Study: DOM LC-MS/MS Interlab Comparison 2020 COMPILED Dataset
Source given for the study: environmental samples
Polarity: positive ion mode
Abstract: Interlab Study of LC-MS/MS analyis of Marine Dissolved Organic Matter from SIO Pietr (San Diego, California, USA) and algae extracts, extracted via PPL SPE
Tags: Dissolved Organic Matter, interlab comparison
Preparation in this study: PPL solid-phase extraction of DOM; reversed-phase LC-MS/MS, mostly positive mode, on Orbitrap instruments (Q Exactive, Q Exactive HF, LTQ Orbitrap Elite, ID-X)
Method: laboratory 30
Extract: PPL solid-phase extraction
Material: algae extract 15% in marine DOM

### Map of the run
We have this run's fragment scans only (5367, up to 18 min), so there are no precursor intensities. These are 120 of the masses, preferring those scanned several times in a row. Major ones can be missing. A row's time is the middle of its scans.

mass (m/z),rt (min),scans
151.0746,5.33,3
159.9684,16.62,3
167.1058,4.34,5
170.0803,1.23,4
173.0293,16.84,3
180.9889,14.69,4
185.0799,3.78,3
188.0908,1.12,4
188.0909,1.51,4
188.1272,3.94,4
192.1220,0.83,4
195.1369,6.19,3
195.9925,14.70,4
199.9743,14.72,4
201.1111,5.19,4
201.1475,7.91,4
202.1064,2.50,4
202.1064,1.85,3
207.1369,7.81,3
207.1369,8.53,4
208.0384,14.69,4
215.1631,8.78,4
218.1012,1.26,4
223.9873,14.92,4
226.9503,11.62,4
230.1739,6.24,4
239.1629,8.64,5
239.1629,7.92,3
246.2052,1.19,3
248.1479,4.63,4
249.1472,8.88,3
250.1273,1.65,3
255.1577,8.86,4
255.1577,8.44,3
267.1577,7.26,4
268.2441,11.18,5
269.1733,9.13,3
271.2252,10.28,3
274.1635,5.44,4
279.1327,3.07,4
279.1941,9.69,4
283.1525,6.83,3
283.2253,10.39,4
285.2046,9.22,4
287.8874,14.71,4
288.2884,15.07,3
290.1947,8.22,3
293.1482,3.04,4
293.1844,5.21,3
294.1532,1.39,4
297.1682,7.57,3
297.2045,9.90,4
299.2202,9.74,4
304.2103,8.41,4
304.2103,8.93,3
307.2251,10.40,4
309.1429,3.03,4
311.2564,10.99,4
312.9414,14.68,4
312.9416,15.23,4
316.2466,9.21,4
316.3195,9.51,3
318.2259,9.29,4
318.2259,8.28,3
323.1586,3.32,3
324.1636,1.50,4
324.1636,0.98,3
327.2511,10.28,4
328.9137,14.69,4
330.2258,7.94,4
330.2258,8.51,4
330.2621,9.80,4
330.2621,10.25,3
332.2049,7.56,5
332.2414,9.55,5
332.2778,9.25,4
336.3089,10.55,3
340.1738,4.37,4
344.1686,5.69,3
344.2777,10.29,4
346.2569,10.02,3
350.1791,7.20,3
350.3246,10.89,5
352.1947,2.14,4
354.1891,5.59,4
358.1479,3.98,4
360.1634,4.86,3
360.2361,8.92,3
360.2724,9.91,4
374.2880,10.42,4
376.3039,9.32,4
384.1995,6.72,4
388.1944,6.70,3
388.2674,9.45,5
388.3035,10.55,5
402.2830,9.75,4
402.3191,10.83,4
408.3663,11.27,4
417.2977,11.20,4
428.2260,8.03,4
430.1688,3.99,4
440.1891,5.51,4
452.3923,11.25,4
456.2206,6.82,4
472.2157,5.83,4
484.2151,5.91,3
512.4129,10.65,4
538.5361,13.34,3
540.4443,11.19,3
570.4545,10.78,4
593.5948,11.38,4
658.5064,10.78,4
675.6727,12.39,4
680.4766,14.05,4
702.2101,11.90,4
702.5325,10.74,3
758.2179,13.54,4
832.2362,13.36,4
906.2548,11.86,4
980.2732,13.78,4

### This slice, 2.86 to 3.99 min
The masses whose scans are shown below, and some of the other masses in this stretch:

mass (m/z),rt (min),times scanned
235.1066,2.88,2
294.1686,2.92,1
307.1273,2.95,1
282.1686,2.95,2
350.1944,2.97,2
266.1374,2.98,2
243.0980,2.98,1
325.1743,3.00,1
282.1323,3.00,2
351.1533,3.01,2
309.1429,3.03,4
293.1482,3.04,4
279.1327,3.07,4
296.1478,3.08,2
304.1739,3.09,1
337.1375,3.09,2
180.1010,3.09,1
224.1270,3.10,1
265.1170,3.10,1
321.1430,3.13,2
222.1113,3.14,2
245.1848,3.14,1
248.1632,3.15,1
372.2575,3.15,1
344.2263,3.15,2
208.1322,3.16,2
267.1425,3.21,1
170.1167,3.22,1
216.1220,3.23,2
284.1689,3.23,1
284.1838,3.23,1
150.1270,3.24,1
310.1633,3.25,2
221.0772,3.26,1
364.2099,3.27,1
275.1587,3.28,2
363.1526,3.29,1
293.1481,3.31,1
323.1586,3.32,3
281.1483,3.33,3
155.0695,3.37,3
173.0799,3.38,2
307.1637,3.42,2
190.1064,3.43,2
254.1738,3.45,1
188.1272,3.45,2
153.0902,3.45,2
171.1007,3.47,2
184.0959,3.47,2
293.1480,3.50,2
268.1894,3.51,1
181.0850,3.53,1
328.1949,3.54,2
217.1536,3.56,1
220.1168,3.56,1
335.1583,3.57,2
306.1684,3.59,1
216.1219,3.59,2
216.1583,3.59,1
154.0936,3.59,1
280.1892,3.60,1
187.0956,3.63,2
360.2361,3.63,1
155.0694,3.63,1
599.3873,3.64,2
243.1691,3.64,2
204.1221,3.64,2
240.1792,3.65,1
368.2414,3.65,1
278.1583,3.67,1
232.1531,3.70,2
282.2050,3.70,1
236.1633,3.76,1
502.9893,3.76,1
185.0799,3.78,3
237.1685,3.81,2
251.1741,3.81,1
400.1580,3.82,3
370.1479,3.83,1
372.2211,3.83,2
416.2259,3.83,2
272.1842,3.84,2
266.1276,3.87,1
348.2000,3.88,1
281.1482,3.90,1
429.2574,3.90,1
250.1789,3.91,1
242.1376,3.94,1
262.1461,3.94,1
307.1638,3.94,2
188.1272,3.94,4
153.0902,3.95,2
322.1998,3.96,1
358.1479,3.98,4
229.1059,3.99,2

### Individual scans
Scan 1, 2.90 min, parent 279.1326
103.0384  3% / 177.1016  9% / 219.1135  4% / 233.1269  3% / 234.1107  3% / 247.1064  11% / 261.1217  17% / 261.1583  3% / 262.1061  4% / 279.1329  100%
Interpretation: Best ion formula, uncertain: C14H19N2O4+. May be an in-source fragment. Confidence 0.86.
Peaks: m/z 279.1329 C14H19N2O4+ precursor; m/z 262.1061 C14H16NO4+ (NH3 lost); m/z 261.1217 C14H17N2O3+ (H2O lost); m/z 247.1064 C13H15N2O3+ (CH4O lost); m/z 234.1107 C13H16NO3+ (CH3NO lost); m/z 233.1269 C13H17N2O2+ (CH2O2 lost); m/z 177.1016 C10H13N2O+; m/z 103.0384 C4H7O3+

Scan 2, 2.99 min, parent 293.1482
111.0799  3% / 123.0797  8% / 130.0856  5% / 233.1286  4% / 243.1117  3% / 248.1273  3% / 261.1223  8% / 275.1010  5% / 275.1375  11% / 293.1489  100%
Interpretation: Composition C15H21N2O4+; not identified further. May be an in-source fragment. Confidence 0.99.
Peaks: m/z 293.1489 C15H21N2O4+ precursor; m/z 275.1375 C15H19N2O3+ (H2O lost); m/z 261.1223 C14H17N2O3+ (CH4O lost); m/z 248.1273 C14H18NO3+ (CH3NO lost); m/z 243.1117 C14H15N2O2+; m/z 130.0856 C6H12NO2+; m/z 123.0797 C8H11O+; m/z 111.0799 C7H11O+

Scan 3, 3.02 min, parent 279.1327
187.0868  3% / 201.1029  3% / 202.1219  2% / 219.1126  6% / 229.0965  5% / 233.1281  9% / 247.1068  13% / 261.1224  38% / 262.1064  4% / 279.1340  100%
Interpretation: Best ion formula, uncertain: C14H19N2O4+. Confidence 0.86.
Peaks: m/z 279.1340 C14H19N2O4+ precursor; m/z 262.1064 C14H16NO4+ (NH3 lost); m/z 261.1224 C14H17N2O3+ (H2O lost); m/z 247.1068 C13H15N2O3+ (CH4O lost); m/z 233.1281 C13H17N2O2+ (CH2O2 lost); m/z 229.0965 C13H13N2O2+; m/z 202.1219 C13H16NO+ (CH3NO3 lost)

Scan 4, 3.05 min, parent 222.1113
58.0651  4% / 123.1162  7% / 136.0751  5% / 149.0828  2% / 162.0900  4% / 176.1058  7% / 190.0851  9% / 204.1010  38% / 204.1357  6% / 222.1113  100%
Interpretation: Composition C12H16NO3+; not identified further. Confidence 1.00.
Peaks: m/z 222.1113 C12H16NO3+ precursor; m/z 204.1010 C12H14NO2+ (H2O lost); m/z 190.0851 C11H12NO2+ (CH4O lost); m/z 176.1058 C11H14NO+ (CH2O2 lost); m/z 162.0900 C10H12NO+ (C2H4O2 lost); m/z 136.0751 C8H10NO+ (C4H6O2 lost); m/z 123.1162 C9H15+ (C3HNO3 lost); m/z 58.0651 C3H8N+

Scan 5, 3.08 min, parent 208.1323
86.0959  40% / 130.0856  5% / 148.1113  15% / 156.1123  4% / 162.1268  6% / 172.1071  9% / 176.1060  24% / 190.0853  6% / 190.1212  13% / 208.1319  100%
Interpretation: Composition C12H18NO2+; not identified further. Confidence 0.98.
Peaks: m/z 208.1319 C12H18NO2+ precursor; m/z 190.1212 C12H16NO+ (H2O lost); m/z 176.1060 C11H14NO+ (CH4O lost); m/z 162.1268 C11H16N+ (CH2O2 lost); m/z 148.1113 C10H14N+ (C2H4O2 lost); m/z 130.0856 C6H12NO2+ (C6H6 lost); m/z 86.0959 C5H12N+

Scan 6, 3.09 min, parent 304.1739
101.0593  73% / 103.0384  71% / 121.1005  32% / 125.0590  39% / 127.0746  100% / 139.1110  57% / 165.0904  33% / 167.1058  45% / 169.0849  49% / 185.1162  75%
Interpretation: Composition C14H26NO6+; not identified further. Confidence 1.00.
Peaks: m/z 185.1162 C10H17O3+; m/z 169.0849 C9H13O3+; m/z 167.1058 C10H15O2+; m/z 165.0904 C10H13O2+; m/z 139.1110 C9H15O+; m/z 127.0746 C7H11O2+; m/z 125.0590 C7H9O2+; m/z 121.1005 C9H13+; m/z 103.0384 C4H7O3+; m/z 101.0593 C5H9O2+

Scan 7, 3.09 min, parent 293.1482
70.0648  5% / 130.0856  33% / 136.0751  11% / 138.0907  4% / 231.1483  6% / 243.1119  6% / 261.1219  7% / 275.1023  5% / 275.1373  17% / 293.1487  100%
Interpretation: Composition C15H21N2O4+; not identified further. Confidence 1.00.
Peaks: m/z 293.1487 C15H21N2O4+ precursor; m/z 275.1373 C15H19N2O3+ (H2O lost); m/z 261.1219 C14H17N2O3+ (CH4O lost); m/z 243.1119 C14H15N2O2+; m/z 231.1483 C14H19N2O+ (CH2O3 lost); m/z 138.0907 C8H12NO+; m/z 136.0751 C8H10NO+; m/z 130.0856 C6H12NO2+; m/z 70.0648 C4H8N+

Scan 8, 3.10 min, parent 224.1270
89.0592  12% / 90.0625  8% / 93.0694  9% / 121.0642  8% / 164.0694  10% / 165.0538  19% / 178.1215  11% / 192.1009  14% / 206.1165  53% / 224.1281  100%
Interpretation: Composition C12H18NO3+; not identified further. Confidence 1.00.
Peaks: m/z 224.1281 C12H18NO3+ precursor; m/z 206.1165 C12H16NO2+ (H2O lost); m/z 192.1009 C11H14NO2+ (CH4O lost); m/z 178.1215 C11H16NO+ (CH2O2 lost); m/z 165.0538 C9H9O3+ (C3H9N lost); m/z 164.0694 C9H10NO2+ (C3H8O lost); m/z 121.0642 C8H9O+; m/z 93.0694 C7H9+

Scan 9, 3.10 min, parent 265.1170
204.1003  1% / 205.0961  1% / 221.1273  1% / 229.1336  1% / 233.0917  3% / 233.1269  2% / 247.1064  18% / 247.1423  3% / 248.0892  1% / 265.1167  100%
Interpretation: Composition C13H17N2O4+; not identified further. Confidence 1.00.
Peaks: m/z 265.1167 C13H17N2O4+ precursor; m/z 247.1064 C13H15N2O3+ (H2O lost); m/z 233.0917 C12H13N2O3+ (CH4O lost); m/z 221.1273 C12H17N2O2+ (CO2 lost); m/z 205.0961 C11H13N2O2+ (C2H4O2 lost); m/z 204.1003 C12H14NO2+ (CH3NO2 lost)

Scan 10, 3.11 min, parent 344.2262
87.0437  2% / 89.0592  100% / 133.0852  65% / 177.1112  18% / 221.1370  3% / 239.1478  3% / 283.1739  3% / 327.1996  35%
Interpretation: Best structure, with high confidence: heptaethylene glycol, OCCOCCOCCOCCOCCOCCOCCO (C14H30O8, [M+NH4]+). Confidence 0.96. Class: Organooxygen compounds.
Peaks: m/z 327.1996 C14H31O8+ (NH3 lost); m/z 177.1112 C8H17O4+; m/z 133.0852 C6H13O3+; m/z 89.0592 C4H9O2+
Structure candidates for C14H30O8 [M+NH4]+, most likely first: heptaethylene glycol, OCCOCCOCCOCCOCCOCCOCCO 0.96; none of these 0.04

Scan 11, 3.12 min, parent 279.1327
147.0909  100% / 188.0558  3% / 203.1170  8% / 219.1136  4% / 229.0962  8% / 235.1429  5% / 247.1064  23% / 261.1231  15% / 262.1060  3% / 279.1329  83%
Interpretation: Composition C14H19N2O4+; not identified further. Confidence 0.99.
Peaks: m/z 279.1329 C14H19N2O4+ precursor; m/z 247.1064 C13H15N2O3+ (CH4O lost); m/z 235.1429 C13H19N2O2+ (CO2 lost); m/z 229.0962 C13H13N2O2+; m/z 203.1170 C12H15N2O+ (C2H4O3 lost); m/z 147.0909 C9H11N2+

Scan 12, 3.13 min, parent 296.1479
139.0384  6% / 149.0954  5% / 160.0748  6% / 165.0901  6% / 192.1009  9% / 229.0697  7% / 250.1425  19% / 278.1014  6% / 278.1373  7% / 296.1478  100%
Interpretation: C15H22NO5+; most likely C15H21NO5 as [M+H]+. No structure assigned. Confidence 0.86.
Peaks: m/z 296.1478 C15H22NO5+ precursor; m/z 278.1373 C15H20NO4+ (H2O lost); m/z 250.1425 C14H20NO3+ (CH2O2 lost); m/z 192.1009 C11H14NO2+; m/z 165.0901 C10H13O2+; m/z 160.0748 C10H10NO+; m/z 149.0954 C10H13O+; m/z 139.0384 C7H7O3+

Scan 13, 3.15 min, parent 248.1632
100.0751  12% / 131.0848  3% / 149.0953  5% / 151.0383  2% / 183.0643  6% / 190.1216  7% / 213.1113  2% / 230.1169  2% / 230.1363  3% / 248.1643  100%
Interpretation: Composition C15H22NO2+; not identified further. Confidence 0.94.
Peaks: m/z 248.1643 C15H22NO2+ precursor; m/z 190.1216 C12H16NO+ (C3H6O lost); m/z 149.0953 C10H13O+ (C5H9NO lost); m/z 131.0848 C10H11+; m/z 100.0751 C5H10NO+

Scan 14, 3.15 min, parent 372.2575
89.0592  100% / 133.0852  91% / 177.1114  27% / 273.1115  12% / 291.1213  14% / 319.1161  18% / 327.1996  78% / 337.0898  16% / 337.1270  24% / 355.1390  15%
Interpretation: C16H38NO8+; most likely C16H34O8 as [M+NH4]+. No structure assigned. Confidence 0.92.
Peaks: m/z 327.1996 C14H31O8+ (C2H7N lost); m/z 177.1114 C8H17O4+; m/z 133.0852 C6H13O3+; m/z 89.0592 C4H9O2+
Structure candidates for C16H34O8 [M+NH4]+, most likely first: CCOCCOCCOCCOCCOCCOCCOCCO 0.20; none of these 0.80

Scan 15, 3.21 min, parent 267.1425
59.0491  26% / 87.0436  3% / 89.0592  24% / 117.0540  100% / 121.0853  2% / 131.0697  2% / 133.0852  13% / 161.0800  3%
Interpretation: Composition C11H23O7+; not identified further. Confidence 1.00. Class: Carboxylic acids and derivatives.
Peaks: m/z 133.0852 C6H13O3+; m/z 117.0540 C5H9O3+; m/z 89.0592 C4H9O2+; m/z 59.0491 C3H7O+

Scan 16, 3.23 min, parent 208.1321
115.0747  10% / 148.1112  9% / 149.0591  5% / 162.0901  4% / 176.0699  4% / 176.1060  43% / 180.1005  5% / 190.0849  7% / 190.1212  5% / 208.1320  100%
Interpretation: Composition C12H18NO2+; not identified further. Confidence 1.00.
Peaks: m/z 208.1320 C12H18NO2+ precursor; m/z 190.1212 C12H16NO+ (H2O lost); m/z 180.1005 C10H14NO2+ (C2H4 lost); m/z 176.1060 C11H14NO+ (CH4O lost); m/z 162.0901 C10H12NO+ (C2H6O lost); m/z 149.0591 C9H9O2+ (C3H9N lost); m/z 148.1112 C10H14N+ (C2H4O2 lost); m/z 115.0747 C6H11O2+ (C6H7N lost)

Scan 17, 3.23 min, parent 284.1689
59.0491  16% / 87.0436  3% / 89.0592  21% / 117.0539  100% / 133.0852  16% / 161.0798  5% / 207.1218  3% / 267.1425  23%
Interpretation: Tentatively COC(=O)COCCOCCOCCOCCO (C11H22O7, [M+NH4]+). Confidence 0.69.
Peaks: m/z 267.1425 C11H23O7+ (NH3 lost); m/z 133.0852 C6H13O3+; m/z 117.0539 C5H9O3+; m/z 89.0592 C4H9O2+; m/z 59.0491 C3H7O+
Structure candidates for C11H22O7 [M+NH4]+, most likely first: COC(=O)COCCOCCOCCOCCO 0.69; none of these 0.31

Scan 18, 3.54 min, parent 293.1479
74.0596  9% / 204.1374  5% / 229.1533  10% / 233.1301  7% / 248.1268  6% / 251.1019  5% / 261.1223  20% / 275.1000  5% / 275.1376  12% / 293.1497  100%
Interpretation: Composition C15H21N2O4+; not identified further. Confidence 0.99.
Peaks: m/z 293.1497 C15H21N2O4+ precursor; m/z 275.1376 C15H19N2O3+ (H2O lost); m/z 261.1223 C14H17N2O3+ (CH4O lost); m/z 251.1019 C12H15N2O4+ (C3H6 lost); m/z 248.1268 C14H18NO3+ (CH3NO lost); m/z 204.1374 C13H18NO+ (C2H3NO3 lost); m/z 74.0596 C3H8NO+

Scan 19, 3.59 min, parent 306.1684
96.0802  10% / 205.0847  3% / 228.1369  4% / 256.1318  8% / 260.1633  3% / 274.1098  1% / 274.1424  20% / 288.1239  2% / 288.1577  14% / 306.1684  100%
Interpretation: C17H24NO4+; most likely C17H23NO4 as [M+H]+. No structure assigned. Confidence 0.89.
Peaks: m/z 306.1684 C17H24NO4+ precursor; m/z 288.1577 C17H22NO3+ (H2O lost); m/z 274.1424 C16H20NO3+ (CH4O lost); m/z 260.1633 C16H22NO2+ (CH2O2 lost); m/z 256.1318 C16H18NO2+; m/z 228.1369 C15H18NO+ (C2H6O3 lost); m/z 205.0847 C12H13O3+; m/z 96.0802 C6H10N+

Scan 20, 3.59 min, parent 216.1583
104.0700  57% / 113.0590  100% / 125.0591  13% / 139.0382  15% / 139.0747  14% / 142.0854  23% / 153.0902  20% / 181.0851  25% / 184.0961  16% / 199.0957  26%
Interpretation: C11H22NO3+; most likely C11H21NO3 as [M+H]+. No structure assigned. Confidence 0.94.
Peaks: m/z 153.0902 C9H13O2+; m/z 142.0854 C7H12NO2+ (C4H10O lost); m/z 139.0747 C8H11O2+; m/z 113.0590 C6H9O2+; m/z 104.0700 C4H10NO2+

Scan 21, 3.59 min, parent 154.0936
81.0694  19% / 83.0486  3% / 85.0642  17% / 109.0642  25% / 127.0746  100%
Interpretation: Best ion formula, uncertain: C9H13O2+. The selected precursor is its M+1 isotope peak. Confidence 0.86.

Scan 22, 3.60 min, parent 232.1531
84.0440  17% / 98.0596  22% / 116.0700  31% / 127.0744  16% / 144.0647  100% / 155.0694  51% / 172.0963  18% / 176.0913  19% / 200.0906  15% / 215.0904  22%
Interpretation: Composition C11H22NO4+; not identified further. Confidence 1.00.
Peaks: m/z 176.0913 C7H14NO4+ (C4H8 lost); m/z 172.0963 C8H14NO3+ (C3H8O lost); m/z 155.0694 C8H11O3+; m/z 144.0647 C6H10NO3+ (C5H12O lost); m/z 127.0744 C7H11O2+; m/z 116.0700 C5H10NO2+; m/z 98.0596 C5H8NO+; m/z 84.0440 C4H6NO+

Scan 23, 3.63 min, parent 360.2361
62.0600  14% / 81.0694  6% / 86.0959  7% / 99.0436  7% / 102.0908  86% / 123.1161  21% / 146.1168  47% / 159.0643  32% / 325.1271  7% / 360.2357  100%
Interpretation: C18H34NO6+; most likely C18H33NO6 as [M+H]+. No structure assigned. Confidence 0.95.
Peaks: m/z 360.2357 C18H34NO6+ precursor; m/z 159.0643 C7H11O4+; m/z 146.1168 C7H16NO2+; m/z 123.1161 C9H15+; m/z 102.0908 C5H12NO+; m/z 99.0436 C5H7O2+; m/z 86.0959 C5H12N+; m/z 81.0694 C6H9+; m/z 62.0600 C2H8NO+
Structure candidates for C18H33NO6 [M+H]+, most likely first: COC(=O)CCC(=O)OC1CC(C)(C)N(OCC(C)(C)O)C(C)(C)C1 0.04; CC(C)(O)CON1C(C)(C)CC(OC(=O)CCCC(=O)O)CC1(C)C 0.03; CC1(C)CC(O)CC(C)(C)N1CCOCCOC(=O)CCCC(=O)O (in silico) 0.03; none of these 0.90

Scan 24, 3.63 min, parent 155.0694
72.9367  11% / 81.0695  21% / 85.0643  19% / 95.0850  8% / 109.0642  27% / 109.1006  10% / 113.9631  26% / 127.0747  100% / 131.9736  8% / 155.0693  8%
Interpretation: Composition C8H11O3+; not identified further. Confidence 0.99.
Peaks: m/z 155.0693 C8H11O3+ precursor; m/z 127.0747 C7H11O2+ (CO lost); m/z 109.0642 C7H9O+ (CH2O2 lost); m/z 85.0643 C5H9O+ (C3H2O2 lost); m/z 81.0695 C6H9+ (C2H2O3 lost)

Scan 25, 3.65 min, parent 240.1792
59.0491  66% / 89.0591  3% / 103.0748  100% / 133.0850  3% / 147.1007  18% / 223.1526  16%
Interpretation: Best structure, with high confidence: Tetraglyme, COCCOCCOCCOCCOC (C10H22O5, [M+NH4]+). Confidence 0.99. Class: Organooxygen compounds.
Peaks: m/z 223.1526 C10H23O5+ (NH3 lost); m/z 147.1007 C7H15O3+; m/z 103.0748 C5H11O2+; m/z 59.0491 C3H7O+
Structure candidates for C10H22O5 [M+NH4]+, most likely first: Tetraglyme, COCCOCCOCCOCCOC 0.99; none of these 0.01

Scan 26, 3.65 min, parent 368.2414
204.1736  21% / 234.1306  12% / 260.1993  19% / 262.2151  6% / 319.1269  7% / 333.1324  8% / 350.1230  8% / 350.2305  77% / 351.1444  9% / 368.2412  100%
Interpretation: C20H34NO5+; most likely C20H33NO5 as [M+H]+. No structure assigned. Confidence 0.89.
Peaks: m/z 368.2412 C20H34NO5+ precursor; m/z 350.2305 C20H32NO4+ (H2O lost); m/z 262.2151 C17H28NO+; m/z 260.1993 C17H26NO+; m/z 204.1736 C14H22N+

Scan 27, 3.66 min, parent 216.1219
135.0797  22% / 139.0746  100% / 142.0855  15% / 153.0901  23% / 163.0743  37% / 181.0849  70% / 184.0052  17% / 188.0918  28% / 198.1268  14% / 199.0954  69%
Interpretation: Composition C10H18NO4+; not identified further. Confidence 1.00.
Peaks: m/z 199.0954 C10H15O4+ (NH3 lost); m/z 181.0849 C10H13O3+ (H2O + NH3 lost); m/z 163.0743 C10H11O2+ (2 H2O + NH3 lost); m/z 153.0901 C9H13O2+ (CH5NO2 lost); m/z 139.0746 C8H11O2+ (C2H7NO2 lost); m/z 135.0797 C9H11O+

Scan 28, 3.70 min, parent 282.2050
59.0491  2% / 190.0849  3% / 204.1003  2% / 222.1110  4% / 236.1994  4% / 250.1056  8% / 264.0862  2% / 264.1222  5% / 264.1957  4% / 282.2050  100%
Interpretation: Best ion formula, uncertain: C16H28NO3+.

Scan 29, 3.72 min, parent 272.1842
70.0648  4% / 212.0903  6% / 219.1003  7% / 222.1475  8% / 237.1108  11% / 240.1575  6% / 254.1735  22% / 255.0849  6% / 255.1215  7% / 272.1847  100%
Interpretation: C14H26NO4+; most likely C14H25NO4 as [M+H]+. No structure assigned. Confidence 0.91. Class: Fatty Acyls. This scan alone may not settle the call.
Peaks: m/z 272.1847 C14H26NO4+ precursor; m/z 254.1735 C14H24NO3+ (H2O lost); m/z 240.1575 C13H22NO3+ (CH4O lost); m/z 222.1475 C13H20NO2+; m/z 70.0648 C4H8N+
Structure candidates for C14H25NO4 [M+H]+, most likely first: COC(=O)CCC(=O)OC1CC(C)(C)NC(C)(C)C1 0.22; CC1(C)CC(OC(=O)CCCC(=O)O)CC(C)(C)N1 0.20; CC(CC(=O)OC1CC(C)(C)NC(C)(C)C1)C(=O)O 0.04; none of these 0.54

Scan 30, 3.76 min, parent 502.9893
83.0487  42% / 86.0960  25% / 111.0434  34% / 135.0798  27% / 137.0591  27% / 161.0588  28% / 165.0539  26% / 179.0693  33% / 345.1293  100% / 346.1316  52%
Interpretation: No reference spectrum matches. No confident formula. Fragments with one fitting formula: 137.0591 C8H9O2+, 135.0798 C9H11O+, 111.0434 C6H7O2+, 86.0960 C5H12N+, 83.0487 C5H7O+.

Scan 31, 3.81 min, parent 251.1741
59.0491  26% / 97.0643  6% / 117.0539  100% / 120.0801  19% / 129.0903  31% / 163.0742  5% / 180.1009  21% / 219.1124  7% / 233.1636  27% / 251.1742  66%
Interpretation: Best ion formula, uncertain: C14H23N2O2+. Confidence 0.84.
Peaks: m/z 251.1742 C14H23N2O2+ precursor; m/z 233.1636 C14H21N2O+ (H2O lost); m/z 180.1009 C10H14NO2+ (C4H9N lost); m/z 163.0742 C10H11O2+ (C4H12N2 lost); m/z 129.0903 C7H13O2+; m/z 120.0801 C8H10N+; m/z 97.0643 C6H9O+; m/z 59.0491 C3H7O+

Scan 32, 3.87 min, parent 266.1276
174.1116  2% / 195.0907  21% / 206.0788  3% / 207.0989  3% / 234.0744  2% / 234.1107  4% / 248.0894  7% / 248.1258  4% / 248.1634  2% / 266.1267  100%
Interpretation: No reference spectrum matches. No confident formula. Fragments with one fitting formula: 174.1116 C8H16NO3+.

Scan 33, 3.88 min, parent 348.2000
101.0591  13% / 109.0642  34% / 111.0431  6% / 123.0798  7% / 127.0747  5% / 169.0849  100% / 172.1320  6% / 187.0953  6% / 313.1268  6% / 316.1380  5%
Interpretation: C16H30NO7+; most likely C16H26O7 as [M+NH4]+. No structure assigned. Confidence 0.86.
Peaks: m/z 187.0953 C9H15O4+; m/z 172.1320 C9H18NO2+; m/z 169.0849 C9H13O3+; m/z 127.0747 C7H11O2+; m/z 123.0798 C8H11O+; m/z 111.0431 C6H7O2+; m/z 109.0642 C7H9O+; m/z 101.0591 C5H9O2+

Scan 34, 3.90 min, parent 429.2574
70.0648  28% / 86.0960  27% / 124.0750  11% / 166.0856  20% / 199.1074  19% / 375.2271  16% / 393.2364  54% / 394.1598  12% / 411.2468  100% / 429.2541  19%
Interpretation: C21H37N2O7+; most likely C21H36N2O7 as [M+H]+. No structure assigned. Confidence 0.82.
Peaks: m/z 429.2541 C21H37N2O7+ precursor; m/z 411.2468 C21H35N2O6+ (H2O lost); m/z 393.2364 C21H33N2O5+ (2 H2O lost); m/z 199.1074 C9H15N2O3+; m/z 166.0856 C9H12NO2+; m/z 124.0750 C7H10NO+; m/z 86.0960 C5H12N+; m/z 70.0648 C4H8N+

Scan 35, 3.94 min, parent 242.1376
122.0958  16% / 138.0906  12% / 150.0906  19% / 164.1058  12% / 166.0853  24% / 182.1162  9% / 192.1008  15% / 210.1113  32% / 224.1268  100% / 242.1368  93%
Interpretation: C12H20NO4+; most likely C12H19NO4 as [M+H]+. No structure assigned. Confidence 0.91.
Peaks: m/z 242.1368 C12H20NO4+ precursor; m/z 224.1268 C12H18NO3+ (H2O lost); m/z 210.1113 C11H16NO3+ (CH4O lost); m/z 192.1008 C11H14NO2+; m/z 182.1162 C10H16NO2+ (C2H4O2 lost); m/z 166.0853 C9H12NO2+ (C3H8O2 lost); m/z 164.1058 C10H14NO+ (C2H6O3 lost); m/z 150.0906 C9H12NO+ (C3H8O3 lost); m/z 138.0906 C8H12NO+; m/z 122.0958 C8H12N+

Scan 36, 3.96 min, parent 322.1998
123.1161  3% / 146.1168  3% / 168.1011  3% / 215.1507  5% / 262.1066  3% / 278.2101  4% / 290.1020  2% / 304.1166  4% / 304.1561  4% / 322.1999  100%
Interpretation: Composition C18H28NO4+; not identified further. Confidence 0.99.
Peaks: m/z 322.1999 C18H28NO4+ precursor; m/z 278.2101 C17H28NO2+ (CO2 lost); m/z 168.1011 C9H14NO2+; m/z 146.1168 C7H16NO2+; m/z 123.1161 C9H15+

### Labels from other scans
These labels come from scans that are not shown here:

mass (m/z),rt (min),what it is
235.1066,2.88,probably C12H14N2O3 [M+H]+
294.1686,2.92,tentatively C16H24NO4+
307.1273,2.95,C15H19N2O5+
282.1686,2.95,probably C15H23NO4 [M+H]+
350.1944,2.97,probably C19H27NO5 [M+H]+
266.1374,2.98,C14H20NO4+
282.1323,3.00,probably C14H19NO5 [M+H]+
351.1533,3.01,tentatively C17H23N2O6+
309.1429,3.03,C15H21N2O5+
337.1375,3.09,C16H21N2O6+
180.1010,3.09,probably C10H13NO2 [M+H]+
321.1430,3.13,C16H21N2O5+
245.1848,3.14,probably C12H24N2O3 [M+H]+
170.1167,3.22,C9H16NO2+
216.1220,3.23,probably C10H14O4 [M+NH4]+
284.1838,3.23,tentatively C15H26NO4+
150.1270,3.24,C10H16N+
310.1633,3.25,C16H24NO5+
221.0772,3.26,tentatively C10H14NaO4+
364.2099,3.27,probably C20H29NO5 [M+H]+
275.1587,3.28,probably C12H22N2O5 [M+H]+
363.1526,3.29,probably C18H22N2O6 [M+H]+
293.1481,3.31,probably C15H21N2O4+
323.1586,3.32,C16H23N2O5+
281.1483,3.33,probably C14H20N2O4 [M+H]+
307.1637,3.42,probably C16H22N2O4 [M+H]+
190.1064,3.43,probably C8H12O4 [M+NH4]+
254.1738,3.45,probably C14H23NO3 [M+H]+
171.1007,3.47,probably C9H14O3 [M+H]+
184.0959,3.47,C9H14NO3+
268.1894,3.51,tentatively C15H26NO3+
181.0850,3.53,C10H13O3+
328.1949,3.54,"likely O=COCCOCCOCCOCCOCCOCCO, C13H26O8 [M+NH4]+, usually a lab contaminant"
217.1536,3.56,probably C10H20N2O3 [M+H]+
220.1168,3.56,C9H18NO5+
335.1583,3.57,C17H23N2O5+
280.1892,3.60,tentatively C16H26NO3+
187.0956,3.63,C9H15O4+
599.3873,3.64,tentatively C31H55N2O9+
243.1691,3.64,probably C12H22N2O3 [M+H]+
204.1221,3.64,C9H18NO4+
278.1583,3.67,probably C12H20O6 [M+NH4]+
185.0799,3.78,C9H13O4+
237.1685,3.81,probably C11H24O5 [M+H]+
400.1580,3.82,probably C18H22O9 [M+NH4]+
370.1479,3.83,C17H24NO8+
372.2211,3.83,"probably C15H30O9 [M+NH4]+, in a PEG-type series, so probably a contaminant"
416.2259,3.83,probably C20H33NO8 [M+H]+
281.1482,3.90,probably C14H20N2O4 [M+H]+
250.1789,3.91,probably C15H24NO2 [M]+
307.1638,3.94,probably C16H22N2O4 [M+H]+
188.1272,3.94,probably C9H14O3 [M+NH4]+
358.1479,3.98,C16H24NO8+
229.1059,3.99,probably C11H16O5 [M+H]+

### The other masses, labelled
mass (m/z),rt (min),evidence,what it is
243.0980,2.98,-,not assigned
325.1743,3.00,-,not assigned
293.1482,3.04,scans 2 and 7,C15H21N2O4+
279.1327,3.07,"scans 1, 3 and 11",tentatively C14H19N2O4+
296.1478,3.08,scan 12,probably C15H21NO5 [M+H]+
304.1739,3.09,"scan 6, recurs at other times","C14H26NO6+ (perhaps background, or a peak's tail)"
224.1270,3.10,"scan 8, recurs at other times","C12H18NO3+ (perhaps background, or a peak's tail)"
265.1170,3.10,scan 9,C13H17N2O4+
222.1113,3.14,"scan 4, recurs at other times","C12H16NO3+ (perhaps background, or a peak's tail)"
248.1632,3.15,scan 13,C15H22NO2+
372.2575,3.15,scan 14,probably C16H34O8 [M+NH4]+
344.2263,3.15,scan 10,"heptaethylene glycol, C14H30O8 [M+NH4]+, usually a lab contaminant"
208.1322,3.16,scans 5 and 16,C12H18NO2+
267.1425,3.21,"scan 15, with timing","probably [M+H]+ of the molecule that gives 284.1689 (tentatively COC(=O)COCCOCCOCCOCCO), usually a lab contaminant"
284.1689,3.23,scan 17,"tentatively COC(=O)COCCOCCOCCOCCO, C11H22O7 [M+NH4]+, usually a lab contaminant"
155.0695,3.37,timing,probably [M+H-H2O]+ of the molecule that gives 190.1064 (C8H12O4)
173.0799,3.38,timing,probably [M+H]+ of the molecule that gives 190.1064 (C8H12O4)
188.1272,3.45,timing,probably [M+NH4]+ of the molecule that gives 171.1007 (C9H14O3)
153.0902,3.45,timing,probably [M+H-H2O]+ of the molecule that gives 171.1007 (C9H14O3)
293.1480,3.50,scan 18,C15H21N2O4+
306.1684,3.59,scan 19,probably C17H23NO4 [M+H]+
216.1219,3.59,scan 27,C10H18NO4+
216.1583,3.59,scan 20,probably C11H21NO3 [M+H]+
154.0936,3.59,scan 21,perhaps an isotope peak of C9H13O2+
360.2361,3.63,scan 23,probably C18H33NO6 [M+H]+
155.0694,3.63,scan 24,C8H11O3+
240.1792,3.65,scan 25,"Tetraglyme, C10H22O5 [M+NH4]+, usually a lab contaminant"
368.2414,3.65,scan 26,probably C20H33NO5 [M+H]+
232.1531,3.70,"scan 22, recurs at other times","C11H22NO4+ (perhaps background, or a peak's tail)"
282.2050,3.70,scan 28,tentatively C16H28NO3+
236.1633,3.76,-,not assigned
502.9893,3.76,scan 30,not assigned
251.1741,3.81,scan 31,tentatively C14H23N2O2+
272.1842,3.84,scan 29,probably C14H25NO4 [M+H]+
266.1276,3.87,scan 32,not assigned
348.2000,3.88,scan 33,probably C16H26O7 [M+NH4]+
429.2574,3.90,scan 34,probably C21H36N2O7 [M+H]+
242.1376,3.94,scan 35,probably C12H19NO4 [M+H]+
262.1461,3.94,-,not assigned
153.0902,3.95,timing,probably [M+H-H2O]+ of the molecule that gives 188.1272 (C9H14O3)
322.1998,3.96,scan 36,C18H28NO4+

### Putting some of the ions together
- At 3.23 min, 2 masses probably come from one molecule, tentatively COC(=O)COCCOCCOCCOCCO (C11H22O7), usually a lab contaminant: 284.1689 [M+NH4]+ and 267.1425 [M+H]+.
- At 3.43 min, 3 masses probably come from one molecule, C8H12O4: 190.1064 [M+NH4]+, 173.0799 [M+H]+ and 155.0695 [M+H-H2O]+.
- At 3.47 min, 3 masses probably come from one molecule, C9H14O3: 171.1007 [M+H]+, 188.1272 [M+NH4]+ and 153.0902 [M+H-H2O]+.
- At 3.94 min, 2 masses probably come from one molecule, C9H14O3: 188.1272 [M+NH4]+ and 153.0902 [M+H-H2O]+.